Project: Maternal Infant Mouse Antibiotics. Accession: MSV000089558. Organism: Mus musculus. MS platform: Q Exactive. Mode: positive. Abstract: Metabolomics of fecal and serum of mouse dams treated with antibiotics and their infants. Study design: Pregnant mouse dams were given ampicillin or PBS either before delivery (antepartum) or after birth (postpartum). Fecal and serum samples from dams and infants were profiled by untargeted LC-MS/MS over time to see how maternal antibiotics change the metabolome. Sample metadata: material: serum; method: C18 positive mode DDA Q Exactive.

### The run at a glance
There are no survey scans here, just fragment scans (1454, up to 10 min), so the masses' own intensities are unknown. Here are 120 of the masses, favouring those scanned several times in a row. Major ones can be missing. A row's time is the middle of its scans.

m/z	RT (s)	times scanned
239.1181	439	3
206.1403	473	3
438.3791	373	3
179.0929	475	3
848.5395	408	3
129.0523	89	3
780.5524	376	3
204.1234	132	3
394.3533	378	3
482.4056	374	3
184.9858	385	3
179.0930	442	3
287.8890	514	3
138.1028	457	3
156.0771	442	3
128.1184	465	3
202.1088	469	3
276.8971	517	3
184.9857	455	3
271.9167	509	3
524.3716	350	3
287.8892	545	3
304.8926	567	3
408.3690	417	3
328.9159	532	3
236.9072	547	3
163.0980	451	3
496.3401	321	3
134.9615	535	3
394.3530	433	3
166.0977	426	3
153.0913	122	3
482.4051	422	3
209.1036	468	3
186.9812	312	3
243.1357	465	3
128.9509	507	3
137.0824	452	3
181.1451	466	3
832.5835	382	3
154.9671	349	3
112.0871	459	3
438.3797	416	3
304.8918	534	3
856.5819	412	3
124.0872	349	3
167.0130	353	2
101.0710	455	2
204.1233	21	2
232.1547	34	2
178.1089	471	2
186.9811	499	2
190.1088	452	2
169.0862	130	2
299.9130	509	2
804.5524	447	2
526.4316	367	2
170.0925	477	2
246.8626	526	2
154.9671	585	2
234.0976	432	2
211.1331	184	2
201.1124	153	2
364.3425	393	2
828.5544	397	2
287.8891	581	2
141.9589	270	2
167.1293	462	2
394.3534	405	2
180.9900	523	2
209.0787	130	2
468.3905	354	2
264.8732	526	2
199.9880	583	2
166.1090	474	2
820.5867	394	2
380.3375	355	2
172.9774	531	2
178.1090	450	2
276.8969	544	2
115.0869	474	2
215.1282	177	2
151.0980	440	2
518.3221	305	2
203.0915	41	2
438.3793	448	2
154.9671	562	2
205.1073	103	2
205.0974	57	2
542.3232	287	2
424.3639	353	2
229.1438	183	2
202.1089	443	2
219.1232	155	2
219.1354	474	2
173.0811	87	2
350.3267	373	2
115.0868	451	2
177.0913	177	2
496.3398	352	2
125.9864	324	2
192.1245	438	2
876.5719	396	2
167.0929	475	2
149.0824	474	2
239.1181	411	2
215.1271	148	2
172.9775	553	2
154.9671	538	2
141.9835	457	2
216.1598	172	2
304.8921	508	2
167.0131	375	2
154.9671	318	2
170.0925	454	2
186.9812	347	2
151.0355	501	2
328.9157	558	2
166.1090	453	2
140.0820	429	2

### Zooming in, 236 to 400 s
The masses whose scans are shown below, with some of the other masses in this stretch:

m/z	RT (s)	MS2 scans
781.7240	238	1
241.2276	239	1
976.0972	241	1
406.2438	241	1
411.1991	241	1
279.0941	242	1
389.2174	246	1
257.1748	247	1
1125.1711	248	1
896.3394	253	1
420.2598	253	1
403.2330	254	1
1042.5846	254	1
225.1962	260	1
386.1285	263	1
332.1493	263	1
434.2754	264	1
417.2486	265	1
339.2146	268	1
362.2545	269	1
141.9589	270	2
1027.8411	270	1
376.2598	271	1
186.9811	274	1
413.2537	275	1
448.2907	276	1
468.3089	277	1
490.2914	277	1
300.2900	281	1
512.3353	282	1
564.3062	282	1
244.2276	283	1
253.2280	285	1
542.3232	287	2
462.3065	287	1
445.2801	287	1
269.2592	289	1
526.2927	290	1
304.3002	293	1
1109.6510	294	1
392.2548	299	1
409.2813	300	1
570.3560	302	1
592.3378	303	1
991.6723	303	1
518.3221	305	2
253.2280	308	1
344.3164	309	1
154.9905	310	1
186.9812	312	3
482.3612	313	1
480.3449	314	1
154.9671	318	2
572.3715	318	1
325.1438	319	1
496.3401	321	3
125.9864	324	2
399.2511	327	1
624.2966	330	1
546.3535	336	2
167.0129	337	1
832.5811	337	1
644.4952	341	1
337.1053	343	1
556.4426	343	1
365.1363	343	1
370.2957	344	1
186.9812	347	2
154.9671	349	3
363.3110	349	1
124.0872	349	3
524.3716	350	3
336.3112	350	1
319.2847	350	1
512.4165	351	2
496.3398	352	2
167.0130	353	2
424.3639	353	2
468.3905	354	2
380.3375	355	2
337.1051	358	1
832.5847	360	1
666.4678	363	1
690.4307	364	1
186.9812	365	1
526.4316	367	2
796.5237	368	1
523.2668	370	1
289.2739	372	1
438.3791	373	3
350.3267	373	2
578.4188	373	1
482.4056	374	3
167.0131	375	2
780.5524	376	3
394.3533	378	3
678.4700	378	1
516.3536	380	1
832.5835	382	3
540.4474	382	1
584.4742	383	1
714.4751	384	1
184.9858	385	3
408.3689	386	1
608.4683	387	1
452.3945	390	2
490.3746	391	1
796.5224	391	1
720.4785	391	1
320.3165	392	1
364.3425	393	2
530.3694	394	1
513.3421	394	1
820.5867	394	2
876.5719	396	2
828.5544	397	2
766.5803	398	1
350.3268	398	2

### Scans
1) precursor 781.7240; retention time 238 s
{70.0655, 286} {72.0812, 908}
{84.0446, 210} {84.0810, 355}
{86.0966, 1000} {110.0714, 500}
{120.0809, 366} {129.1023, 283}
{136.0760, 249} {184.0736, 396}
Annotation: Fragments with one fitting formula: 136.0760 C8H10NO+, 129.1023 C6H13N2O+, 120.0809 C8H10N+, 110.0714 C5H8N3+, 86.0966 C5H12N+, 84.0810 C5H10N+, 84.0446 C4H6NO+, 72.0812 C4H10N+, 70.0655 C4H8N+. Often a marker: 136.0760 (tyrosine immonium), 120.0809 (phenylalanine immonium), 110.0714 (histidine immonium); isomers are possible.

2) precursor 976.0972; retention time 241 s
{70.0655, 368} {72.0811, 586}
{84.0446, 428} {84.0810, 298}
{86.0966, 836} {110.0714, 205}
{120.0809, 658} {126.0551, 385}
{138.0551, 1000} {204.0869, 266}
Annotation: Fragments with one fitting formula: 138.0551 C7H8NO2+, 126.0551 C6H8NO2+, 120.0809 C8H10N+, 110.0714 C5H8N3+, 86.0966 C5H12N+, 84.0810 C5H10N+, 84.0446 C4H6NO+, 72.0811 C4H10N+, 70.0655 C4H8N+. Often a marker: 120.0809 (phenylalanine immonium), 110.0714 (histidine immonium), 86.0966 (leucine or isoleucine immonium); isomers are possible.

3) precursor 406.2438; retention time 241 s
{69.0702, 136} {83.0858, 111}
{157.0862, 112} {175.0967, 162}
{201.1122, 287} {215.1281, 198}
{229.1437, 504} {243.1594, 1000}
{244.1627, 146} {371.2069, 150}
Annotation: C19H36NO8+; most likely C19H32O8 as [M+NH4]+. No structure assigned. Estimated probability 0.96. Class: Carboxylic acids and derivatives.
Fragment ions: 69.0702 = C5H9+; 83.0858 = C6H11+; 157.0862 = C8H13O3+; 175.0967 = C8H15O4+; 201.1122 = C10H17O4+; 215.1281 = C11H19O4+; 229.1437 = C12H21O4+; 243.1594 = C13H23O4+; 371.2069 = C19H31O7+

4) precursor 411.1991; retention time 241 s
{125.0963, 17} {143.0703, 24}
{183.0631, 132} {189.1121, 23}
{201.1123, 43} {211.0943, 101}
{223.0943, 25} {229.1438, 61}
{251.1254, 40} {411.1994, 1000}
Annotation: Comes out with scan 3, and the two masses fit one molecule, C19H32O8, as [M+NH4]+ there and [M+Na]+ here. That would make the ion C19H32NaO8+.
Fragment ions: 125.0963 = C8H13O+; 143.0703 = C7H11O3+; 183.0631 = C7H12NaO4+; 189.1121 = C9H17O4+; 201.1123 = C10H17O4+; 211.0943 = C9H16NaO4+; 223.0943 = C10H16NaO4+; 229.1438 = C12H21O4+; 251.1254 = C12H20NaO4+; 411.1994 = C19H32NaO8+ (precursor)

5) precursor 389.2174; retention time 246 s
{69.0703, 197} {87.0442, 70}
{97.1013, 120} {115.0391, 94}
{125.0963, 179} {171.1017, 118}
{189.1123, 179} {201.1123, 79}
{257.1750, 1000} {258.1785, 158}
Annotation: Comes out with scan 3, and the two masses fit one molecule, C19H32O8, as [M+NH4]+ there and [M+H]+ here. The ion is then C19H33O8+.
Fragment ions: 69.0703 = C5H9+; 87.0442 = C4H7O2+; 97.1013 = C7H13+; 115.0391 = C5H7O3+; 125.0963 = C8H13O+; 171.1017 = C9H15O3+; 189.1123 = C9H17O4+; 201.1123 = C10H17O4+; 257.1750 = C14H25O4+
Candidates for C19H32O8 [M+H]+, with the chance of each: CC(C)(COC(=O)CCCCCCCC(=O)O)COC(=O)CCCC(=O)O (in silico): 0.17; none of these: 0.83

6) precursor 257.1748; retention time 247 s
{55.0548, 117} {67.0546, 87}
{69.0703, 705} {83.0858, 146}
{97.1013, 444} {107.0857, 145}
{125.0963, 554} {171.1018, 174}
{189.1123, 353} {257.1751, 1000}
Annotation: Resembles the [M+H]+ spectrum of Azelaic acid (O=C(O)CCCCCCCC(=O)O, m/z 189.1121); the precursor differs by +C5H8. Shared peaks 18, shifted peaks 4. Ion C14H25O4+, neutral C14H24O4. The formula is firmer than the structure.
Fragment ions: 55.0548 = C4H7+; 67.0546 = C5H7+; 69.0703 = C5H9+; 83.0858 = C6H11+; 97.1013 = C7H13+; 107.0857 = C8H11+; 125.0963 = C8H13O+; 171.1018 = C9H15O3+; 189.1123 = C9H17O4+; 257.1751 = C14H25O4+ (precursor)

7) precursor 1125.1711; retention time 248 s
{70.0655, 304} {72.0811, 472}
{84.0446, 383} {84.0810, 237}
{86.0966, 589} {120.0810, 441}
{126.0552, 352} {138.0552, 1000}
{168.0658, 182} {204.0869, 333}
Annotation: Fragments with one fitting formula: 168.0658 C8H10NO3+, 138.0552 C7H8NO2+, 126.0552 C6H8NO2+, 120.0810 C8H10N+, 86.0966 C5H12N+, 84.0810 C5H10N+, 84.0446 C4H6NO+, 72.0811 C4H10N+, 70.0655 C4H8N+. Often a marker: 120.0810 (phenylalanine immonium), 86.0966 (leucine or isoleucine immonium), 84.0810 (lysine or pipecolate immonium); isomers are possible.

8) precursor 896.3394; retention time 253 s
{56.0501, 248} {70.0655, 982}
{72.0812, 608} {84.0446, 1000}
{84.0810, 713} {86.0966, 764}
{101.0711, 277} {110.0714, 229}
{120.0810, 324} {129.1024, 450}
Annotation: Fragments with one fitting formula: 129.1024 C6H13N2O+, 120.0810 C8H10N+, 110.0714 C5H8N3+, 101.0711 C4H9N2O+, 86.0966 C5H12N+, 84.0810 C5H10N+, 84.0446 C4H6NO+, 72.0812 C4H10N+, 70.0655 C4H8N+. Often a marker: 120.0810 (phenylalanine immonium), 110.0714 (histidine immonium), 86.0966 (leucine or isoleucine immonium); isomers are possible.

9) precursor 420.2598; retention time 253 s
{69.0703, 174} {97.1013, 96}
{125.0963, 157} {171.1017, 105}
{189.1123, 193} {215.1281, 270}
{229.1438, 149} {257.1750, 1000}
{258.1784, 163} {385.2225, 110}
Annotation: C20H38NO8+; most likely C20H34O8 as [M+NH4]+. No structure assigned. Estimated probability 0.99.
Fragment ions: 69.0703 = C5H9+; 97.1013 = C7H13+; 125.0963 = C8H13O+; 171.1017 = C9H15O3+; 189.1123 = C9H17O4+; 215.1281 = C11H19O4+; 229.1438 = C12H21O4+; 257.1750 = C14H25O4+; 385.2225 = C20H33O7+
Candidates for C20H34O8 [M+NH4]+, with the chance of each: CC(C)(COC(=O)CCCCCCCC(=O)O)COC(=O)CCCCC(=O)O (in silico): 0.21; none of these: 0.79

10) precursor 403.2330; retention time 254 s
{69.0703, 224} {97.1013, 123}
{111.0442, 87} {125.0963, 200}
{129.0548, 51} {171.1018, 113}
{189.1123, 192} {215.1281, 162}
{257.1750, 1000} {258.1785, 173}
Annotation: Comes out with scan 9, and together they fit one molecule, C20H34O8, as [M+NH4]+ there and [M+H]+ here. That would make the ion C20H35O8+.
Fragment ions: 69.0703 = C5H9+; 97.1013 = C7H13+; 111.0442 = C6H7O2+; 125.0963 = C8H13O+; 129.0548 = C6H9O3+; 171.1018 = C9H15O3+; 189.1123 = C9H17O4+; 215.1281 = C11H19O4+; 257.1750 = C14H25O4+
Candidates for C20H34O8 [M+H]+, with the chance of each: CC(C)(COC(=O)CCCCCCCC(=O)O)COC(=O)CCCCC(=O)O (in silico): 0.18; none of these: 0.82

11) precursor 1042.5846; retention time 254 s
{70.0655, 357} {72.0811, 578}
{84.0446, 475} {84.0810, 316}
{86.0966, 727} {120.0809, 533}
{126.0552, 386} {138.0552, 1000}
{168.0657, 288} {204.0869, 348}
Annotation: Fragments with one fitting formula: 168.0657 C8H10NO3+, 138.0552 C7H8NO2+, 126.0552 C6H8NO2+, 120.0809 C8H10N+, 86.0966 C5H12N+, 84.0810 C5H10N+, 84.0446 C4H6NO+, 72.0811 C4H10N+, 70.0655 C4H8N+. Often a marker: 120.0809 (phenylalanine immonium), 86.0966 (leucine or isoleucine immonium), 84.0810 (lysine or pipecolate immonium); isomers are possible.

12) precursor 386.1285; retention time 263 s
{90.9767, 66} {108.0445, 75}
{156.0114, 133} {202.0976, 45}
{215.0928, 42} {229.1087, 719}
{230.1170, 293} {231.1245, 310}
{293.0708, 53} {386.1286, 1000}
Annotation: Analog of Sulfapyrazole (Cc1cc(NS(=O)(=O)c2ccc(N)cc2)n(-c2ccccc2)n1); mass difference +57.0215, +C2H3NO. 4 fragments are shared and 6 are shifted. Ion C18H20N5O3S+, neutral C18H19N5O3S. Treat the relationship as a lead only.
Fragment ions: 108.0445 = C6H6NO+; 156.0114 = C6H6NO2S+; 202.0976 = C11H12N3O+; 215.0928 = C11H11N4O+; 229.1087 = C12H13N4O+; 230.1170 = C14H16NO2+; 231.1245 = C12H15N4O+; 293.0708 = C12H13N4O3S+; 386.1286 = C18H20N5O3S+ (precursor)

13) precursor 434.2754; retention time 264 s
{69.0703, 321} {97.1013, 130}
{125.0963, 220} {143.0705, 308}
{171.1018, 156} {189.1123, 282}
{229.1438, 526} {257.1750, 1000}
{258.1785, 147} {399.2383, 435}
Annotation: C21H40NO8+; most likely C21H36O8 as [M+NH4]+. No structure assigned. Estimated probability 0.99.
Fragment ions: 69.0703 = C5H9+; 97.1013 = C7H13+; 125.0963 = C8H13O+; 143.0705 = C7H11O3+; 171.1018 = C9H15O3+; 189.1123 = C9H17O4+; 229.1438 = C12H21O4+; 257.1750 = C14H25O4+; 399.2383 = C21H35O7+
Candidates for C21H36O8 [M+NH4]+, with the chance of each: CC(C)(COC(=O)CCCCCCCC(=O)O)COC(=O)CCCCCC(=O)O (in silico): 0.21; none of these: 0.79

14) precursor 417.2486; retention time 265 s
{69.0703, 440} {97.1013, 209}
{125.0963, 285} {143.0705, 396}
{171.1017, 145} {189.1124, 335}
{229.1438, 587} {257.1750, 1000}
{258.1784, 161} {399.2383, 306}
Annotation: Elutes with scan 13, and together they fit one molecule, C21H36O8, as [M+NH4]+ there and [M+H]+ here. The ion is then C21H37O8+.
Fragment ions: 69.0703 = C5H9+; 97.1013 = C7H13+; 125.0963 = C8H13O+; 143.0705 = C7H11O3+; 171.1017 = C9H15O3+; 189.1124 = C9H17O4+; 229.1438 = C12H21O4+; 257.1750 = C14H25O4+; 399.2383 = C21H35O7+
Candidates for C21H36O8 [M+H]+, with the chance of each: CC(C)(COC(=O)CCCCCCCC(=O)O)COC(=O)CCCCCC(=O)O (in silico): 0.18; none of these: 0.82

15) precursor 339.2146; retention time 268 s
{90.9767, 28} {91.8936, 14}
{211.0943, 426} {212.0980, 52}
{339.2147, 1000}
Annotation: C17H32NaO5+; most likely C17H32O5 as [M+Na]+. No structure assigned. Estimated probability 0.95.
Fragment ions: 211.0943 = C9H16NaO4+; 339.2147 = C17H32NaO5+ (precursor)
Candidates for C17H32O5 [M+Na]+, with the chance of each: CCC(CCC(C)O)COC(=O)CCCCCCCC(=O)O (in silico): 0.11; O=C(O)CCCCCCCC(=O)OCCCCCCCCO (in silico): 0.06; none of these: 0.83

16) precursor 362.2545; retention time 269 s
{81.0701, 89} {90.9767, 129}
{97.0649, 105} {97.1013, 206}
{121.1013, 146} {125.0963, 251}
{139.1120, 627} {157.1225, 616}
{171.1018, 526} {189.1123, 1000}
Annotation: C18H36NO6+; most likely C18H32O6 as [M+NH4]+. No structure assigned. Estimated probability 0.99. Class: Fatty Acyls.
Fragment ions: 81.0701 = C6H9+; 97.0649 = C6H9O+; 97.1013 = C7H13+; 121.1013 = C9H13+; 125.0963 = C8H13O+; 139.1120 = C9H15O+; 157.1225 = C9H17O2+; 171.1018 = C9H15O3+; 189.1123 = C9H17O4+

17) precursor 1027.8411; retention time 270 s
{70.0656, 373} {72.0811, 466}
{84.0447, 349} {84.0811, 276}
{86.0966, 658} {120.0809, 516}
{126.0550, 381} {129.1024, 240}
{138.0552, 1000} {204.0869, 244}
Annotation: Fragments with one fitting formula: 138.0552 C7H8NO2+, 129.1024 C6H13N2O+, 126.0550 C6H8NO2+, 120.0809 C8H10N+, 86.0966 C5H12N+, 84.0811 C5H10N+, 84.0447 C4H6NO+, 72.0811 C4H10N+, 70.0656 C4H8N+. Often a marker: 120.0809 (phenylalanine immonium), 86.0966 (leucine or isoleucine immonium), 84.0811 (lysine or pipecolate immonium); isomers are possible.

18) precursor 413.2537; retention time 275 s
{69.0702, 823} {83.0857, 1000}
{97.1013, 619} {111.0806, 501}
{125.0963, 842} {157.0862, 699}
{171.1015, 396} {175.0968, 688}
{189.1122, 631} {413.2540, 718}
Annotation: Tentative composition C22H37O7+. This ion alone may not settle the call. Estimated probability 0.71.
Fragment ions: 69.0702 = C5H9+; 83.0857 = C6H11+; 97.1013 = C7H13+; 111.0806 = C7H11O+; 125.0963 = C8H13O+; 157.0862 = C8H13O3+; 171.1015 = C9H15O3+; 175.0968 = C8H15O4+; 189.1122 = C9H17O4+; 413.2540 = C22H37O7+ (precursor)

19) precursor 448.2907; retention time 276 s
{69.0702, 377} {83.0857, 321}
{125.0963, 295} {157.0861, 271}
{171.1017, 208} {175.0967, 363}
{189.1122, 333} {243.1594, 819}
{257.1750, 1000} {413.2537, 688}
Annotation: C22H42NO8+; most likely C22H38O8 as [M+NH4]+. No structure assigned. Estimated probability 0.98. Class: Fatty Acyls.
Fragment ions: 69.0702 = C5H9+; 83.0857 = C6H11+; 125.0963 = C8H13O+; 157.0861 = C8H13O3+; 171.1017 = C9H15O3+; 175.0967 = C8H15O4+; 189.1122 = C9H17O4+; 243.1594 = C13H23O4+; 257.1750 = C14H25O4+; 413.2537 = C22H37O7+
Candidates for C22H38O8 [M+NH4]+, with the chance of each: CC(C)(COC(=O)CCCCCCCC(=O)O)COC(=O)CCCCCCC(=O)O (in silico): 0.12; 9-[4-(8-carboxyoctanoyloxy)butoxy]-9-oxononanoic acid, O=C(O)CCCCCCCC(=O)OCCCCOC(=O)CCCCCCCC(=O)O: 0.04; none of these: 0.84

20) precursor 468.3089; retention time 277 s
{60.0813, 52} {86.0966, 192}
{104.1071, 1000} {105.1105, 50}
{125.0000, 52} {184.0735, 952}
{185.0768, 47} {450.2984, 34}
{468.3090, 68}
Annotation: Level 3: LPC 14:0 | C22H46NO7P | [M+H]+.
Fragment ions: 60.0813 = C3H10N+; 86.0966 = C5H12N+; 104.1071 = C5H14NO+; 125.0000 = C2H6O4P+; 184.0735 = C5H15NO4P+; 468.3090 = C22H47NO7P+ (precursor)

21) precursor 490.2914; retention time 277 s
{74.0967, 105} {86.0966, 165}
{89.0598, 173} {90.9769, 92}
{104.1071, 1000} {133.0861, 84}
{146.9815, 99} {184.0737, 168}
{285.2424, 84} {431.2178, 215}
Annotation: Appears at about the same time as scan 20, and together they fit one molecule, C22H46NO7P, as [M+H]+ there and [M+Na]+ here. Tentative: LPC 14:0 (C22H46NO7P, [M+Na]+). Compound class: lysophosphatidylcholine.
Fragment ions: 86.0966 = C5H12N+; 104.1071 = C5H14NO+; 146.9815 = C2H5NaO4P+; 285.2424 = C17H33O3+; 431.2178 = C19H37NaO7P+

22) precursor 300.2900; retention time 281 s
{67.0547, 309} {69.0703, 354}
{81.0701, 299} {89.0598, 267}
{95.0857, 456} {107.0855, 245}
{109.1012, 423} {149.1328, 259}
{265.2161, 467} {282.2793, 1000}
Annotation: C18H38NO2+; most likely C18H37NO2 as [M+H]+. No structure assigned. Estimated probability 0.85.
Fragment ions: 67.0547 = C5H7+; 69.0703 = C5H9+; 81.0701 = C6H9+; 95.0857 = C7H11+; 107.0855 = C8H11+; 109.1012 = C8H13+; 149.1328 = C11H17+; 282.2793 = C18H36NO+

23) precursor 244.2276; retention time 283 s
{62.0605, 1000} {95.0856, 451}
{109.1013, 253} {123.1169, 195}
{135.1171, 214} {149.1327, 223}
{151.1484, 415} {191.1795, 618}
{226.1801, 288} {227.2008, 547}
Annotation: NAE 12:0, C14H29NO2, [M+H]+; N-acylethanolamine by its class-specific fragments.
Fragment ions: 62.0605 = C2H8NO+; 95.0856 = C7H11+; 109.1013 = C8H13+; 123.1169 = C9H15+; 149.1327 = C11H17+; 151.1484 = C11H19+; 191.1795 = C14H23+; 227.2008 = C14H27O2+

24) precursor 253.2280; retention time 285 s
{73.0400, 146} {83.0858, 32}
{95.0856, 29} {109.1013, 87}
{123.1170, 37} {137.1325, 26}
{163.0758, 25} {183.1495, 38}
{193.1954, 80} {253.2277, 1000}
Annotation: Ion formula C15H29N2O+; adduct and structure open. Estimated probability 0.97.
Fragment ions: 73.0400 = C2H5N2O+; 83.0858 = C6H11+; 95.0856 = C7H11+; 109.1013 = C8H13+; 123.1170 = C9H15+; 137.1325 = C10H17+; 183.1495 = C10H19N2O+; 193.1954 = C14H25+; 253.2277 = C15H29N2O+ (precursor)

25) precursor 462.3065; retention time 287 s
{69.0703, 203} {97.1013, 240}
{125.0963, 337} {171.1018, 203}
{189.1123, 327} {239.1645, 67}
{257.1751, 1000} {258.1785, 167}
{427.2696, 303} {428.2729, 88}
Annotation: C23H44NO8+; most likely C23H40O8 as [M+NH4]+. No structure assigned. Estimated probability 0.98.
Fragment ions: 69.0703 = C5H9+; 97.1013 = C7H13+; 125.0963 = C8H13O+; 171.1018 = C9H15O3+; 189.1123 = C9H17O4+; 239.1645 = C14H23O3+; 257.1751 = C14H25O4+; 427.2696 = C23H39O7+
Candidates for C23H40O8 [M+NH4]+, with the chance of each: CC(C)(COC(=O)CCCCCCCC(=O)O)COC(=O)CCCCCCCC(=O)O (in silico): 0.13; O=C(O)CCCCCCCC(=O)OCCCCCOC(=O)CCCCCCCC(=O)O (in silico): 0.03; none of these: 0.84

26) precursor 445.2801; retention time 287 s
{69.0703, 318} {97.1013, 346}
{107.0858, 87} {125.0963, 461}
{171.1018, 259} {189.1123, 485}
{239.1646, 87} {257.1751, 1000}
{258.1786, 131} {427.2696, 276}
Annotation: Elutes with scan 25, and together they fit one molecule, C23H40O8, as [M+NH4]+ there and [M+H]+ here. The ion is then C23H41O8+.
Fragment ions: 69.0703 = C5H9+; 97.1013 = C7H13+; 107.0858 = C8H11+; 125.0963 = C8H13O+; 171.1018 = C9H15O3+; 189.1123 = C9H17O4+; 239.1646 = C14H23O3+; 257.1751 = C14H25O4+; 427.2696 = C23H39O7+
Candidates for C23H40O8 [M+H]+, with the chance of each: CC(C)(COC(=O)CCCCCCCC(=O)O)COC(=O)CCCCCCCC(=O)O (in silico): 0.14; none of these: 0.86

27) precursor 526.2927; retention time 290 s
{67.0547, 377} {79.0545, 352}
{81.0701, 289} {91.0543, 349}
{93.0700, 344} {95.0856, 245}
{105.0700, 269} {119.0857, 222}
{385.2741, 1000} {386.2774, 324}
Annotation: [M+H]+ of LPE 22:6, C27H44NO7P (rule-based lipid annotation).
Fragment ions: 67.0547 = C5H7+; 79.0545 = C6H7+; 81.0701 = C6H9+; 91.0543 = C7H7+; 93.0700 = C7H9+; 95.0856 = C7H11+; 105.0700 = C8H9+; 119.0857 = C9H11+; 385.2741 = C25H37O3+

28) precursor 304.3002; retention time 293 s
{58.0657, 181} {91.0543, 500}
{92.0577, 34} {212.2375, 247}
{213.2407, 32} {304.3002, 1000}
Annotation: Ion formula C21H38N+; adduct and structure open. Estimated probability 1.00. Class: Benzene and substituted derivatives.
Fragment ions: 58.0657 = C3H8N+; 91.0543 = C7H7+; 212.2375 = C14H30N+; 304.3002 = C21H38N+ (precursor)

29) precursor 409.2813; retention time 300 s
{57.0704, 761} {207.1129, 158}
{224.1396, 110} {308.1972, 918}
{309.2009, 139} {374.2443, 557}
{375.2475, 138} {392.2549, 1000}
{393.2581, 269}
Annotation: Tentative composition C21H37N4O4+. Estimated probability 0.57.
Fragment ions: 57.0704 = C4H9+; 207.1129 = C11H15N2O2+; 224.1396 = C11H18N3O2+; 308.1972 = C16H26N3O3+; 374.2443 = C21H32N3O3+; 392.2549 = C21H34N3O4+

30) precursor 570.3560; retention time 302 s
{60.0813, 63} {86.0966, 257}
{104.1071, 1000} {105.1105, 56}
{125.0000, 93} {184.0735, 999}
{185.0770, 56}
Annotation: Level 3: LPC 22:5 | C30H52NO7P | [M+H]+.
Fragment ions: 60.0813 = C3H10N+; 86.0966 = C5H12N+; 104.1071 = C5H14NO+; 125.0000 = C2H6O4P+; 184.0735 = C5H15NO4P+

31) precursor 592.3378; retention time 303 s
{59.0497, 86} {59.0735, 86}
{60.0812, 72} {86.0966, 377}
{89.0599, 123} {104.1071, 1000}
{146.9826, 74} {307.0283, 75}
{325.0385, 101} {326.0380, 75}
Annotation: Appears at about the same time as scan 30, and together they fit one molecule, C30H52NO7P, as [M+H]+ there and [M+Na]+ here. Lipid LPC 22:5 (C30H52NO7P, [M+Na]+); chains and positions are not fixed. This ion alone may not settle the call. Estimated probability 0.90.
Fragment ions: 59.0497 = C3H7O+; 60.0812 = C3H10N+; 86.0966 = C5H12N+; 104.1071 = C5H14NO+; 146.9826 = C2H5NaO4P+

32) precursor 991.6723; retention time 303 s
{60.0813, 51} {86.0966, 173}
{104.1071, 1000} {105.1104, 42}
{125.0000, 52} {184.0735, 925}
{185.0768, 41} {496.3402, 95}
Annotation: Ion formula C48H101N2O14P2+; adduct and structure open. Estimated probability 0.98. Class: Glycerophospholipids.
Fragment ions: 60.0813 = C3H10N+; 86.0966 = C5H12N+; 104.1071 = C5H14NO+; 125.0000 = C2H6O4P+; 184.0735 = C5H15NO4P+; 496.3402 = C24H51NO7P+

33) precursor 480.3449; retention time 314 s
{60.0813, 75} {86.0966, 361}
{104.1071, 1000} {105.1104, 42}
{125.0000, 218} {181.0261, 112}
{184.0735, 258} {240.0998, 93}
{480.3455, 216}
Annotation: Ion formula C24H51NO6P+; adduct and structure open. Estimated probability 1.00. Class: Glycerophospholipids.
Fragment ions: 60.0813 = C3H10N+; 86.0966 = C5H12N+; 104.1071 = C5H14NO+; 125.0000 = C2H6O4P+; 181.0261 = C5H10O5P+; 184.0735 = C5H15NO4P+; 240.0998 = C8H19NO5P+; 480.3455 = C24H51NO6P+ (precursor)

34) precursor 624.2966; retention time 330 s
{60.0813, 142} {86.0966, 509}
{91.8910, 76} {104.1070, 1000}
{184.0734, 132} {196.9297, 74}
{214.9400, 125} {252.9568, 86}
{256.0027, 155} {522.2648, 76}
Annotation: Fragments with one fitting formula: 104.1070 C5H14NO+, 86.0966 C5H12N+, 60.0813 C3H10N+. Often a marker: 104.1070 (choline); isomers are possible.

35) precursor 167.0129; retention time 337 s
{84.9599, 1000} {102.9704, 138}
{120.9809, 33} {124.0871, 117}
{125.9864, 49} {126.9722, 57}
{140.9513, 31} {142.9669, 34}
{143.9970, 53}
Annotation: Reads as inorganic or metal-containing ion. Estimated probability 0.80.

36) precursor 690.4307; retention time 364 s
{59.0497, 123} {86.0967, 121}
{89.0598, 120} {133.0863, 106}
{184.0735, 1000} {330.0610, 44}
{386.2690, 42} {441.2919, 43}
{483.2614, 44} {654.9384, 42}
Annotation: Fragments with one fitting formula: 133.0863 C6H13O3+, 89.0598 C4H9O2+, 86.0967 C5H12N+, 59.0497 C3H7O+.

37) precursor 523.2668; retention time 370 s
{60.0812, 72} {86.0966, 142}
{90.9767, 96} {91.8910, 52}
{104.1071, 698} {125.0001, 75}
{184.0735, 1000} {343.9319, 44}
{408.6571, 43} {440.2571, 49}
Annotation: Fragments with one fitting formula: 104.1071 C5H14NO+, 86.0966 C5H12N+, 60.0812 C3H10N+. Often a marker: 104.1071 (choline); isomers are possible.

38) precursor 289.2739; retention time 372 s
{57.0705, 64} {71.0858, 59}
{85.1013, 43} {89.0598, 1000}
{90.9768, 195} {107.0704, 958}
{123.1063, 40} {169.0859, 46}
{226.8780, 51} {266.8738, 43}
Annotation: C17H37O3+; most likely C17H36O3 as [M+H]+. No structure assigned. Estimated probability 0.91. Class: Organooxygen compounds. This scan alone may not settle the call.
Fragment ions: 57.0705 = C4H9+; 71.0858 = C5H11+; 85.1013 = C6H13+; 107.0704 = C4H11O3+
Candidates for C17H36O3 [M+H]+, with the chance of each: 2-(2-tridecoxyethoxy)ethanol, CCCCCCCCCCCCCOCCOCCO: 0.27; 2-[2-(11-methyldodecoxy)ethoxy]ethanol, CC(C)CCCCCCCCCCOCCOCCO: 0.04; none of these: 0.69

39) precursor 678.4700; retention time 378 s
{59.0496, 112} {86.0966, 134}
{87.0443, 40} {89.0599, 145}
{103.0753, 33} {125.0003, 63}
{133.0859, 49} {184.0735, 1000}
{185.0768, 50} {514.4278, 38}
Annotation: Tentatively the lipid PC 27:1;O (C35H69NO9P, [M]+). Estimated probability 0.52.
Fragment ions: 59.0496 = C3H7O+; 86.0966 = C5H12N+; 87.0443 = C4H7O2+; 125.0003 = C2H6O4P+; 184.0735 = C5H15NO4P+

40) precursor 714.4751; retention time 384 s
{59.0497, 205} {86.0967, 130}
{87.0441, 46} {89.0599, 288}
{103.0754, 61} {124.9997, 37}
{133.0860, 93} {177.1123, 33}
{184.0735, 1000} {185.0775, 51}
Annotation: Fragments with one fitting formula: 133.0860 C6H13O3+, 103.0754 C5H11O2+, 89.0599 C4H9O2+, 86.0967 C5H12N+. Often a marker: 89.0599 (polyethylene glycol unit); isomers are possible.

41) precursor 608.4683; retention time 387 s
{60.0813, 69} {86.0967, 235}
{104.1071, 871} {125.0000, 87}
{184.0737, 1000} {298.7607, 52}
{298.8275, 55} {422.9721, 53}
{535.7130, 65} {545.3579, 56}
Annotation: Likely the lipid LPC 24:0 (C32H66NO7P, [M+H]+). Estimated probability 0.81.
Fragment ions: 60.0813 = C3H10N+; 86.0967 = C5H12N+; 104.1071 = C5H14NO+; 125.0000 = C2H6O4P+; 184.0737 = C5H15NO4P+

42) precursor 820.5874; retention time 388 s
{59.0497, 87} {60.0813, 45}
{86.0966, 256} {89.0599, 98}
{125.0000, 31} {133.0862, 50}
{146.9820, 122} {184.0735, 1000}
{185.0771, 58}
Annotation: Tentative composition C47H83NO8P+.
Fragment ions: 59.0497 = C3H7O+; 60.0813 = C3H10N+; 86.0966 = C5H12N+; 184.0735 = C5H15NO4P+

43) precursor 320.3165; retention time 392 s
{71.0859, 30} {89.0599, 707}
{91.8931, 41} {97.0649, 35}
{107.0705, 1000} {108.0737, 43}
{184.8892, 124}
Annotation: Tentatively 2-(2-tetradecoxyethoxy)ethanol, CCCCCCCCCCCCCCOCCOCCO or a related isomer (C18H38O3, [M+NH4]+). Estimated probability 0.50.
Fragment ions: 107.0705 = C4H11O3+

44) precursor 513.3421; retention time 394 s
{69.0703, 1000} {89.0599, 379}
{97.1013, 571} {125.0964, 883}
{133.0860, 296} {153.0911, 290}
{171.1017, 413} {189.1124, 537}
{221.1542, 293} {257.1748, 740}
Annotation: Tentative composition C28H49O8+. Estimated probability 0.74.
Fragment ions: 69.0703 = C5H9+; 97.1013 = C7H13+; 125.0964 = C8H13O+; 153.0911 = C9H13O2+; 171.1017 = C9H15O3+; 189.1124 = C9H17O4+; 221.1542 = C14H21O2+; 257.1748 = C14H25O4+

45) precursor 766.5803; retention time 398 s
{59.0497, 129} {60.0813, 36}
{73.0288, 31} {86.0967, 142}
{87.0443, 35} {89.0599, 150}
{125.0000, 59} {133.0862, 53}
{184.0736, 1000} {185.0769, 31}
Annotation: Fragments with one fitting formula: 133.0862 C6H13O3+, 89.0599 C4H9O2+, 86.0967 C5H12N+, 59.0497 C3H7O+. Often a marker: 89.0599 (polyethylene glycol unit); isomers are possible.

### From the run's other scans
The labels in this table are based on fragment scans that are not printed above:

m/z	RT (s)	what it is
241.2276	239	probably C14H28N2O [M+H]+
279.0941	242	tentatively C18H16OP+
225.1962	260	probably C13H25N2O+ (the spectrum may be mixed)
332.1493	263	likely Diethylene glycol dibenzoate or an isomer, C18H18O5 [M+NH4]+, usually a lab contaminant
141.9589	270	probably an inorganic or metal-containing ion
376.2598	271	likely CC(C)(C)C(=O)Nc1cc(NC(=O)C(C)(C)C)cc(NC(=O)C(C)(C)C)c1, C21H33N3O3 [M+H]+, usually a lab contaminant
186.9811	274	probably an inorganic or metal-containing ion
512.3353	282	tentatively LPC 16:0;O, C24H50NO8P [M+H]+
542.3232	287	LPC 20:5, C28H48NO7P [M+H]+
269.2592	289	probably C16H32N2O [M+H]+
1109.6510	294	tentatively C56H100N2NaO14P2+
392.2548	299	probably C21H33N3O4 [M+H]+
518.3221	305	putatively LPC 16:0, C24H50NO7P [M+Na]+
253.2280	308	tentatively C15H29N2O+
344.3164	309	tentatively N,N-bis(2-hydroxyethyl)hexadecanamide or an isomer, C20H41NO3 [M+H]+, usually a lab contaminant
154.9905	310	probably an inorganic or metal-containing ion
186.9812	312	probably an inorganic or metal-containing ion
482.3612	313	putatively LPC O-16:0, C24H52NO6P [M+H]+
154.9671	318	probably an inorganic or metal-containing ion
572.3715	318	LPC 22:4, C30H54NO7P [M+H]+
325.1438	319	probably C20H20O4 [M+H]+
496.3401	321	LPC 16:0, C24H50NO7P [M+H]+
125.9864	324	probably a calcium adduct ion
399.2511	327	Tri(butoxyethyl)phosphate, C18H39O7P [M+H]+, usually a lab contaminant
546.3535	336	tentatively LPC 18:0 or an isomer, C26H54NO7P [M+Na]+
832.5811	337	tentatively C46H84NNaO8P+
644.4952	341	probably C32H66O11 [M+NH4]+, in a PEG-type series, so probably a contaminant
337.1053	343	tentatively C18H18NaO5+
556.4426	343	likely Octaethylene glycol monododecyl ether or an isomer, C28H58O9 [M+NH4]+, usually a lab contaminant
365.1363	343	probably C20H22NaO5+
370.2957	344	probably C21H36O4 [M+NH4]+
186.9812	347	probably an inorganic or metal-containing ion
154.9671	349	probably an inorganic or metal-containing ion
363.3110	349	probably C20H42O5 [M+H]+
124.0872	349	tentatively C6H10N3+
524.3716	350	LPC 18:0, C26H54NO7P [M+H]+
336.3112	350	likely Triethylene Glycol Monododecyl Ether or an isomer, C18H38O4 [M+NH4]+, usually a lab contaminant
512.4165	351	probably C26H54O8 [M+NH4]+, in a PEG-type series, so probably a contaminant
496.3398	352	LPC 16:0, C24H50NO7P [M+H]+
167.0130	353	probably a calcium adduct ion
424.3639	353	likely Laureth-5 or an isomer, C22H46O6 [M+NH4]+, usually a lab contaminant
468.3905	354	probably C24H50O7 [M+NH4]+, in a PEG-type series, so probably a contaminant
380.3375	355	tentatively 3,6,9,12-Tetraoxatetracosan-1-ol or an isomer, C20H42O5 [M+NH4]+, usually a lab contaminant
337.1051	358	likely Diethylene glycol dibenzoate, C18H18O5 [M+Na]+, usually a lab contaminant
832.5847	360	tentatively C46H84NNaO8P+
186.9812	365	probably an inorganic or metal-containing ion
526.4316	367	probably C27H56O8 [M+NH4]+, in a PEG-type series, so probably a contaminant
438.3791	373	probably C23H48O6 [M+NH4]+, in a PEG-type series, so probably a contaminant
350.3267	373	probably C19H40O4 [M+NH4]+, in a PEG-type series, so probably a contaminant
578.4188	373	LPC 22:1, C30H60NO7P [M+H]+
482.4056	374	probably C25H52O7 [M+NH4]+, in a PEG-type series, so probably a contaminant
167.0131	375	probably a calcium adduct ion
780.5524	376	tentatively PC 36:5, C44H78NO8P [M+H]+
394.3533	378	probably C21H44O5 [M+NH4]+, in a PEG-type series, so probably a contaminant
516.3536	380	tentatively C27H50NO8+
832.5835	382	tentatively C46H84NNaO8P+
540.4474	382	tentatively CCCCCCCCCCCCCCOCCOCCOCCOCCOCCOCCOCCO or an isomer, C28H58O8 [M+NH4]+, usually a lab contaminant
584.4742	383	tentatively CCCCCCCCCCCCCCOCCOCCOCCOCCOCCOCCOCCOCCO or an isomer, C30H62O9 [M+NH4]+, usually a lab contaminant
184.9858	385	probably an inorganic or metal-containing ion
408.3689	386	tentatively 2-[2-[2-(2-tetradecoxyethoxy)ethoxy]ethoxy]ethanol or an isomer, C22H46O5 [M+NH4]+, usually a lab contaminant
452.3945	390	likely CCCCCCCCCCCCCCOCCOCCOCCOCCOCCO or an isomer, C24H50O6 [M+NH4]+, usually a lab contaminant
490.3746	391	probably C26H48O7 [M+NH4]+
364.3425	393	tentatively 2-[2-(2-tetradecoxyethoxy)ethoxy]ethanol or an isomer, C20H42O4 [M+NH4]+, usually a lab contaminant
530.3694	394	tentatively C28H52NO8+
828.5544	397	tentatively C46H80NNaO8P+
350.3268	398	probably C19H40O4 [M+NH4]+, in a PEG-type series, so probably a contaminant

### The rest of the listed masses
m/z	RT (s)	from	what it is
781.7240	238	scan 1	unknown
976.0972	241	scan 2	unknown
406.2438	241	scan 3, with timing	probably [M+NH4]+ of the molecule that gives 389.2174 (C19H32O8)
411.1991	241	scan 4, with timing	probably [M+Na]+ of the molecule that gives 389.2174 (C19H32O8)
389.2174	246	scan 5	probably C19H32O8 [M+H]+
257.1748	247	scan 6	probably C14H24O4 [M+H]+
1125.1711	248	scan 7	unknown
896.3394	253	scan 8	unknown
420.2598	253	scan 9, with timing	probably [M+NH4]+ of the molecule that gives 403.2330 (C20H34O8)
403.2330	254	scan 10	probably C20H34O8 [M+H]+
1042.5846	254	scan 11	unknown
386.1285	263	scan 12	C18H20N5O3S+
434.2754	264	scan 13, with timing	probably [M+NH4]+ of the molecule that gives 417.2486 (C21H36O8)
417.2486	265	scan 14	probably C21H36O8 [M+H]+
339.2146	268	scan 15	probably C17H32O5 [M+Na]+
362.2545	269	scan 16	probably C18H32O6 [M+NH4]+
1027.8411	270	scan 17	unknown
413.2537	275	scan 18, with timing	probably [M+H-H2O]+ of the molecule that gives 448.2907 (C22H38O8)
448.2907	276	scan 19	probably C22H38O8 [M+NH4]+
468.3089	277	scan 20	LPC 14:0, C22H46NO7P [M+H]+
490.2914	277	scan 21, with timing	probably [M+Na]+ of the molecule that gives 468.3089 (LPC 14:0)
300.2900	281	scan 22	probably C18H37NO2 [M+H]+
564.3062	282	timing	probably [M+Na]+ of the molecule that gives 542.3232 (LPC 20:5)
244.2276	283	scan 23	NAE 12:0, C14H29NO2 [M+H]+
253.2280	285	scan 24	C15H29N2O+
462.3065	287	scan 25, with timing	probably [M+NH4]+ of the molecule that gives 445.2801 (C23H40O8)
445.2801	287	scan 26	probably C23H40O8 [M+H]+
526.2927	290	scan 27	LPE 22:6, C27H44NO7P [M+H]+
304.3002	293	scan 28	C21H38N+
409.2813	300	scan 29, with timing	probably [M+NH4]+ of the molecule that gives 392.2548 (C21H33N3O4)
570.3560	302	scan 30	LPC 22:5, C30H52NO7P [M+H]+
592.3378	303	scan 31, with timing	probably [M+Na]+ of the molecule that gives 570.3560 (LPC 22:5)
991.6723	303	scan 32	C48H101N2O14P2+
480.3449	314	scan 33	C24H51NO6P+
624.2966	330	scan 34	unknown
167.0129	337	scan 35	probably an inorganic or metal-containing ion
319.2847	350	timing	probably [M+H]+ of the molecule that gives 336.3112 (likely Triethylene Glycol Monododecyl Ether or an isomer), usually a lab contaminant
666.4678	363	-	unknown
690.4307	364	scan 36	unknown
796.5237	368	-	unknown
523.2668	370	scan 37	unknown
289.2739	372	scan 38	probably C17H36O3 [M+H]+
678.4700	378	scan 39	tentatively PC 27:1;O, C35H69NO9P [M]+
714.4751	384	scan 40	unknown
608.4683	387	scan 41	likely LPC 24:0, C32H66NO7P [M+H]+
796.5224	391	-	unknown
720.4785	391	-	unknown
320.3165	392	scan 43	tentatively 2-(2-tetradecoxyethoxy)ethanol or an isomer, C18H38O3 [M+NH4]+, usually a lab contaminant
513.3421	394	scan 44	tentatively C28H49O8+
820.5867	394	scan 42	tentatively C47H83NO8P+
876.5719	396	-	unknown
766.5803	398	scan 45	unknown

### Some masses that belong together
- At 246 s, 3 masses probably come from one molecule, C19H32O8: 389.2174 [M+H]+, 411.1991 [M+Na]+ and 406.2438 [M+NH4]+.
- At 254 s, 2 masses probably come from one molecule, C20H34O8: 403.2330 [M+H]+ and 420.2598 [M+NH4]+.
- At 265 s, 2 masses probably come from one molecule, C21H36O8: 417.2486 [M+H]+ and 434.2754 [M+NH4]+.
- At 276 s, 2 masses probably come from one molecule, C22H38O8: 448.2907 [M+NH4]+ and 413.2537 [M+H-H2O]+.
- At 277 s, 2 masses probably come from one molecule, LPC 14:0 (C22H46NO7P): 468.3089 [M+H]+ and 490.2914 [M+Na]+.
- At 287 s, 2 masses probably come from one molecule, LPC 20:5 (C28H48NO7P): 542.3232 [M+H]+ and 564.3062 [M+Na]+.
- At 287 s, 2 masses probably come from one molecule, C23H40O8: 445.2801 [M+H]+ and 462.3065 [M+NH4]+.
- At 299 s, 2 masses probably come from one molecule, C21H33N3O4: 392.2548 [M+H]+ and 409.2813 [M+NH4]+.
- At 302 s, 2 masses probably come from one molecule, LPC 22:5 (C30H52NO7P): 570.3560 [M+H]+ and 592.3378 [M+Na]+.
- At 350 s, 2 masses probably come from one molecule, likely Triethylene Glycol Monododecyl Ether or an isomer (C18H38O4), usually a lab contaminant: 336.3112 [M+NH4]+ and 319.2847 [M+H]+.